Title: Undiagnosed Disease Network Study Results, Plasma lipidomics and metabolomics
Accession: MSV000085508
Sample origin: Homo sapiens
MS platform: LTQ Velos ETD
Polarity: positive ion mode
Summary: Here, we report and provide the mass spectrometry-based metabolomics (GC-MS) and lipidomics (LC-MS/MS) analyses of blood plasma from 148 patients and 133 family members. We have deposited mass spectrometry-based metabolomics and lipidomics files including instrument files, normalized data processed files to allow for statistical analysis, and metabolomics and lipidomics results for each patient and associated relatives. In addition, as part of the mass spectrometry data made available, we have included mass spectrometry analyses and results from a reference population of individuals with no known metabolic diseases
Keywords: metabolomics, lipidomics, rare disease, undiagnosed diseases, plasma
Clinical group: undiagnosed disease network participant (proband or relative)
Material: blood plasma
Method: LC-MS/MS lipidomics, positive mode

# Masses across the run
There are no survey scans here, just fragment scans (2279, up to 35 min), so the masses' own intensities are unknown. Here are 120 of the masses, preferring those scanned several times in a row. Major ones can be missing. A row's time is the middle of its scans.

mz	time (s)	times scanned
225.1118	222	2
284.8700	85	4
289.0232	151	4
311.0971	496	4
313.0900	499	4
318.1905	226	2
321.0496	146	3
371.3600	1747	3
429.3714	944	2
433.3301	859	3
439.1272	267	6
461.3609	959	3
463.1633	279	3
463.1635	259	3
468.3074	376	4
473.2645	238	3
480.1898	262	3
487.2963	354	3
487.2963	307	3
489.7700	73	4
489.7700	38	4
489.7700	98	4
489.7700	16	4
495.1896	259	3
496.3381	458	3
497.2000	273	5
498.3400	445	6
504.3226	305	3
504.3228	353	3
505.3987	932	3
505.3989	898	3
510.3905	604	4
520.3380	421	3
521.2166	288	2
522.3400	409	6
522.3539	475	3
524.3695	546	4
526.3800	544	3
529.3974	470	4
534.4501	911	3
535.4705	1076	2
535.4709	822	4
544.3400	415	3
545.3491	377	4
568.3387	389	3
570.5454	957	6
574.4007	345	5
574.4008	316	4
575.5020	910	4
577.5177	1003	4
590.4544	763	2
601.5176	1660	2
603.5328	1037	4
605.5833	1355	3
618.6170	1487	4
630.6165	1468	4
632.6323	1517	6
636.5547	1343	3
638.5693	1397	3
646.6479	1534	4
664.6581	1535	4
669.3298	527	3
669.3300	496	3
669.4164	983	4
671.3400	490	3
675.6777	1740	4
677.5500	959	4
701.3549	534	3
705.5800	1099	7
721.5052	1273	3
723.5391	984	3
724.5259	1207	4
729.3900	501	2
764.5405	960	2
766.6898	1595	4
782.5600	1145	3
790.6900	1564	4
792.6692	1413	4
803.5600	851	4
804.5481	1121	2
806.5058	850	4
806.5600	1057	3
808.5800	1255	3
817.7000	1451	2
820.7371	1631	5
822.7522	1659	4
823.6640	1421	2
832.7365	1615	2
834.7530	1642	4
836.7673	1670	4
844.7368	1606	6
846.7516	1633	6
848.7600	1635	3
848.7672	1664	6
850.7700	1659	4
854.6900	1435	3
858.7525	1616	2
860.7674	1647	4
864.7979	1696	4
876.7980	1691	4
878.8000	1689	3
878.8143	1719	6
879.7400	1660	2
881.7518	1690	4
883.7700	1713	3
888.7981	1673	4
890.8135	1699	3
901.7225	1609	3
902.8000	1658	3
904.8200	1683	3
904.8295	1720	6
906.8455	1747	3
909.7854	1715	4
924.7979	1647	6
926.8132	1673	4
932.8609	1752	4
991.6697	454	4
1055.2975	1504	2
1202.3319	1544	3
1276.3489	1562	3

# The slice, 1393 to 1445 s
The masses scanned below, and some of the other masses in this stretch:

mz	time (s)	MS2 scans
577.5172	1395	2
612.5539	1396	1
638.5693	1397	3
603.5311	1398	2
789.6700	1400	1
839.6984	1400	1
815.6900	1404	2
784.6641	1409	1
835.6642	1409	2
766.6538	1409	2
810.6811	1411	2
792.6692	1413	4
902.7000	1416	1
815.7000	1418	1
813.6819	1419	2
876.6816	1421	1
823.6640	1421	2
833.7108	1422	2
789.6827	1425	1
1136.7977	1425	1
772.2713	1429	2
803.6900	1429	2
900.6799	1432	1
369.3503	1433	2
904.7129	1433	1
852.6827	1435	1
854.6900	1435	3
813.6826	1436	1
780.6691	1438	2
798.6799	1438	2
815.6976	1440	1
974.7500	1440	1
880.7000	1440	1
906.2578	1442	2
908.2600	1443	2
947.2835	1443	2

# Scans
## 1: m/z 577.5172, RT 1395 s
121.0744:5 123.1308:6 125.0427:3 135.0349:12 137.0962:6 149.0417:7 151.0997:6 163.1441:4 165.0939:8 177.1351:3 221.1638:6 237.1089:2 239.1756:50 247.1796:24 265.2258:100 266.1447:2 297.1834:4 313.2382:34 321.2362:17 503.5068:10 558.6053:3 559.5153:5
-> Ion formula C37H69O4+; adduct and structure open. This scan alone may not settle the call. Much of the strong signal is not assigned to this ion.

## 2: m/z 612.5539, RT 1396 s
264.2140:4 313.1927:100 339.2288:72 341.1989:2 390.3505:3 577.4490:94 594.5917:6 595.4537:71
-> Ion formula C37H74NO5+; adduct and structure open. This scan alone may not settle the call. Much of the strong signal is not assigned to this ion.

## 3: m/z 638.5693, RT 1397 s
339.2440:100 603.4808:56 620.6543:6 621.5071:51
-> Ion formula probably C39H76NO5+. This scan alone may not settle the call. Much of the strong signal is not assigned to this ion.

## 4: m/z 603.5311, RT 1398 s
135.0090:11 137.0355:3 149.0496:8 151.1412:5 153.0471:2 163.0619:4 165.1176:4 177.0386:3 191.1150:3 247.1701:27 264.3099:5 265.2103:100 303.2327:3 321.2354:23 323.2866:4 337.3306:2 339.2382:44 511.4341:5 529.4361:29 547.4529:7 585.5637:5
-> Ion formula C39H71O4+; adduct and structure open. This scan alone may not settle the call. Much of the strong signal is not assigned to this ion.

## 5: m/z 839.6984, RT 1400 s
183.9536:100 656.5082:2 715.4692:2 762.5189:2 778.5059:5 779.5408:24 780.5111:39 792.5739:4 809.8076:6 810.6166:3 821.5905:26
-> Ion formula probably C49H96N2O6P+. This scan alone may not settle the call. Much of the strong signal is not assigned to this ion.

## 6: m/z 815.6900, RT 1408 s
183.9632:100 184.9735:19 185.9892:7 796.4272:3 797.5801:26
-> Ion formula probably C47H94N2O6P+. What was isolated is the M+2 isotope of that ion.

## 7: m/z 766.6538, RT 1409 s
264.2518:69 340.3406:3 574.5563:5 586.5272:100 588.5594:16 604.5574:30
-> Ion formula C46H88NO7+; adduct and structure open. This scan alone may not settle the call.

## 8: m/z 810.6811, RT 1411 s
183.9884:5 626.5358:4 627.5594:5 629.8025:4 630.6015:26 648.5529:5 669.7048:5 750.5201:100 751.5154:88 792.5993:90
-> Ion formula probably C48H92NO8+. This scan alone may not settle the call. Much of the strong signal is not assigned to this ion.

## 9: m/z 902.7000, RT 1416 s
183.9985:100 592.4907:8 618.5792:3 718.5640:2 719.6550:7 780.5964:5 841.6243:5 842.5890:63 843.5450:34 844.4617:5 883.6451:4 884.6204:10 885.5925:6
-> Ion formula probably C54H97NO7P+. This scan alone may not settle the call.

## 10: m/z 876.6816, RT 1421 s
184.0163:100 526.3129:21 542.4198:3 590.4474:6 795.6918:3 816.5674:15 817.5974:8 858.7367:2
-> Likely the lipid PC O-44:6 (C52H94NO7P, [M+H]+). This scan alone may not settle the call. Estimated probability 0.71.
Peak formulas, by exact mass:
- 184.0163: C7H7NO3P+

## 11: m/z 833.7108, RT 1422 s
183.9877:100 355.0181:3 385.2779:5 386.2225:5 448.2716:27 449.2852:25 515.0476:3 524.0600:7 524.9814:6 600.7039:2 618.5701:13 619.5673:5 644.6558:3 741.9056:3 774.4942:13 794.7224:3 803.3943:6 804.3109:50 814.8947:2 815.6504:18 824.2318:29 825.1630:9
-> Ion formula probably C47H98N2O7P+. This scan alone may not settle the call.

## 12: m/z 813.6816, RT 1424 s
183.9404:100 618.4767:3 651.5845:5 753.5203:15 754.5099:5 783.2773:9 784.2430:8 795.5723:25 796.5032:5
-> Ion formula probably C47H94N2O6P+. This scan alone may not settle the call. Much of the strong signal is not assigned to this ion.

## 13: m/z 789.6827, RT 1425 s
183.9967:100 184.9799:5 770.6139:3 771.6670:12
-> Ion formula probably C45H94N2O6P+. This scan alone may not settle the call. Much of the strong signal is not assigned to this ion.

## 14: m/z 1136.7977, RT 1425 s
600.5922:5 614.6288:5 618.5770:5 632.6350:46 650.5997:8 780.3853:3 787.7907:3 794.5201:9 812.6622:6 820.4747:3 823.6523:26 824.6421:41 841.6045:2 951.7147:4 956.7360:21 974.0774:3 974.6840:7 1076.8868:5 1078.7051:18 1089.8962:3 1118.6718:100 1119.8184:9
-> Ion formula probably C60H114NO18+. This scan alone may not settle the call. Estimated probability 0.71.
Peak formulas, by exact mass:
- 632.6350: C42H82NO2+
- 812.6622: C47H90NO9+
- 824.6421: C44H90NO12+
Structure candidates for C60H113NO18 [M+H]+, most likely first:
- 0.18 CCCCCCCCCCCCCC=CC(O)C(COC1OC(CO)C(OC2OC(CO)C(OC3OC(CO)C(O)C(O)C3O)C(O)C2O)C(O)C1O)NC(=O)CCCCCCCCCCCCCCCCCCCCCCC
- 0.08 CCCCCCCCCCCCCC=CC(O)C(COC1OC(CO)C(O)C(OC2OC(CO)C(O)C(O)C2O)C1OC1OC(CO)C(O)C(O)C1O)NC(=O)CCCCCCCCCCCCCCCCCCCCCCC
- 0.04 iGb3Cer d18:1/24:0, CCCCCCCCCCCCCC=CC(O)C(COC1OC(CO)C(OC2OC(CO)C(O)C(OC3OC(CO)C(O)C(O)C3O)C2O)C(O)C1O)NC(=O)CCCCCCCCCCCCCCCCCCCCCCC
- 0.04 CCCCCCCCCCCCCC=CC(O)C(COC1OC(COC2OC(CO)C(OC3OC(CO)C(O)C(O)C3O)C(O)C2O)C(O)C(O)C1O)NC(=O)CCCCCCCCCCCCCCCCCCCCCCC
- 0.66 not listed

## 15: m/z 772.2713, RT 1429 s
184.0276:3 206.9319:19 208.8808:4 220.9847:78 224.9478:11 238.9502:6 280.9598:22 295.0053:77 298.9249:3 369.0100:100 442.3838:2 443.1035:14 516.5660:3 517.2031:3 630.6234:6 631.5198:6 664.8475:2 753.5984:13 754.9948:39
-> Likely siloxane background ion. This scan alone may not settle the call. Estimated probability 0.93.

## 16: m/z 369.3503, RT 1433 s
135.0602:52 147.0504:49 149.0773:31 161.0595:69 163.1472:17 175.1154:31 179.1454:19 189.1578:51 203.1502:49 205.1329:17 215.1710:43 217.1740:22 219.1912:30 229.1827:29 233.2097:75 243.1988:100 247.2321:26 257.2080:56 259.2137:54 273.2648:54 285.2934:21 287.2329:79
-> Ion formula C27H45+; adduct and structure open. This scan alone may not settle the call. Much of the strong signal is not assigned to this ion.

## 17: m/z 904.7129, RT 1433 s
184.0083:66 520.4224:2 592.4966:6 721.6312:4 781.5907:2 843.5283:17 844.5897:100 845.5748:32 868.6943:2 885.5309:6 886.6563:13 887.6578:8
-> Ion formula probably C54H99NO7P+. This scan alone may not settle the call. Much of the strong signal is not assigned to this ion.

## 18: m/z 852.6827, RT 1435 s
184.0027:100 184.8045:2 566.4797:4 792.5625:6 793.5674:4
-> C50H95NO7P+; most likely C50H94NO7P as [M+H]+. No structure assigned. This scan alone may not settle the call. Estimated probability 0.87.

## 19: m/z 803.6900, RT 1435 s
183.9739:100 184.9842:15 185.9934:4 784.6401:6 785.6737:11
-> Ion formula probably C46H94N2O6P+. What was isolated is the M+2 isotope of that ion.

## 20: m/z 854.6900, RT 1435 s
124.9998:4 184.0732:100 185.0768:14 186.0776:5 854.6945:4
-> Likely the lipid PC O-42:4 (C50H94NO7P, [M+H]+). What was isolated is the M+2 isotope of that ion. Estimated probability 0.73.

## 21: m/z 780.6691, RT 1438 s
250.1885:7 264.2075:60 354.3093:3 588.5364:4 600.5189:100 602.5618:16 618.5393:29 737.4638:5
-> C47H90NO7+; most likely C47H91NO8 as [M+H-H2O]+. No structure assigned. This scan alone may not settle the call. Estimated probability 0.91.
Peak formulas, by exact mass:
- 264.2075: C17H28O2+•
- 600.5189: C35H70NO6+
- 602.5618: C40H74O3+•

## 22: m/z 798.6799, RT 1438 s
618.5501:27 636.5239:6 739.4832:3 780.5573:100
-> Ion formula C47H92NO8+; adduct and structure open. This scan alone may not settle the call. Much of the strong signal is not assigned to this ion.

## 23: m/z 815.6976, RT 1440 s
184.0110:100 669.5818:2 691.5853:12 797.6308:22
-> Ion formula probably C47H96N2O6P+.

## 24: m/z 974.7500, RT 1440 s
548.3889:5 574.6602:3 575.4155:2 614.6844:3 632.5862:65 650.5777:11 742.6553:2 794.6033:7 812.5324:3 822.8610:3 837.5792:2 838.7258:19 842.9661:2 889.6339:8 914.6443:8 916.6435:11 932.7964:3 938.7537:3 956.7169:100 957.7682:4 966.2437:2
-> Ion formula probably C54H104NO13+. This scan alone may not settle the call. Estimated probability 0.72.
Peak formulas, by exact mass:
- 956.7169: C54H100O13+•

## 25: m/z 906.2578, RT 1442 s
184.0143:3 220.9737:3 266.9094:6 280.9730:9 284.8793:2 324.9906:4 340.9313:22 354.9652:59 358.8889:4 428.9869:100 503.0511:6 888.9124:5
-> Likely siloxane background ion. This scan alone may not settle the call. Estimated probability 0.93.

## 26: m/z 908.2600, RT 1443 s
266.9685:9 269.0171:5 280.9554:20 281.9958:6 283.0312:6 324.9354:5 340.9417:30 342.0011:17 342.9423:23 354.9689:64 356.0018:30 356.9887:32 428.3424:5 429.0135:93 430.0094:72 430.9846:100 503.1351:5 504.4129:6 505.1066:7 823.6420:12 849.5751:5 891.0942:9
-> Likely siloxane background ion. This scan alone may not settle the call. Estimated probability 0.93.

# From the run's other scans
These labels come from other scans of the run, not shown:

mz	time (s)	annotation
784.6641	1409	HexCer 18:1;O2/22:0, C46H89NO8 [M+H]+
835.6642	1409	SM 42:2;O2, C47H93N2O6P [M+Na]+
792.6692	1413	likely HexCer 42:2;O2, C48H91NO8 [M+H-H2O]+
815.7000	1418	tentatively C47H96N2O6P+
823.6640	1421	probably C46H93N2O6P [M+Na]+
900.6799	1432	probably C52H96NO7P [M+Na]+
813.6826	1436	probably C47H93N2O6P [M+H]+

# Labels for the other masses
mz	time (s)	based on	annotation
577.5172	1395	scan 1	probably C37H69O4+ (the spectrum may be mixed)
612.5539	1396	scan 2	probably C37H74NO5+ (the spectrum may be mixed)
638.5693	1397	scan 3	tentatively C39H76NO5+ (the spectrum may be mixed)
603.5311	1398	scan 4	probably C39H71O4+ (the spectrum may be mixed)
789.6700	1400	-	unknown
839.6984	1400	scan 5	tentatively C49H96N2O6P+ (the spectrum may be mixed)
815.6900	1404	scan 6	perhaps an isotope peak of C47H94N2O6P+
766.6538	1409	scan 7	probably C46H88NO7+
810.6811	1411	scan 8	tentatively C48H92NO8+ (the spectrum may be mixed)
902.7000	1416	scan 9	tentatively C54H97NO7P+
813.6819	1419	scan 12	tentatively C47H94N2O6P+ (the spectrum may be mixed)
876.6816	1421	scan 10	likely PC O-44:6, C52H94NO7P [M+H]+
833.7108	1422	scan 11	tentatively C47H98N2O7P+
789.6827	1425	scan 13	tentatively C45H94N2O6P+ (the spectrum may be mixed)
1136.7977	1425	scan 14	tentatively C60H114NO18+
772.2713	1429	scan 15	probably a siloxane background ion
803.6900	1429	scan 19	perhaps an isotope peak of C46H94N2O6P+
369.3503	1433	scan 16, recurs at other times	probably C27H45+ (the spectrum may be mixed) (perhaps background, or a peak's tail)
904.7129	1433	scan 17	tentatively C54H99NO7P+ (the spectrum may be mixed)
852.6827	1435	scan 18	probably C50H94NO7P [M+H]+
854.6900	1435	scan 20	perhaps an isotope peak of C50H95NO7P+
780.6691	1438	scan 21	probably C47H91NO8 [M+H-H2O]+
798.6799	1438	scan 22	probably C47H92NO8+ (the spectrum may be mixed)
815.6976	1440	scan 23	tentatively C47H96N2O6P+
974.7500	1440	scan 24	tentatively C54H104NO13+
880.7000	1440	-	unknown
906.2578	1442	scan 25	probably a siloxane background ion
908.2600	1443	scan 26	probably a siloxane background ion
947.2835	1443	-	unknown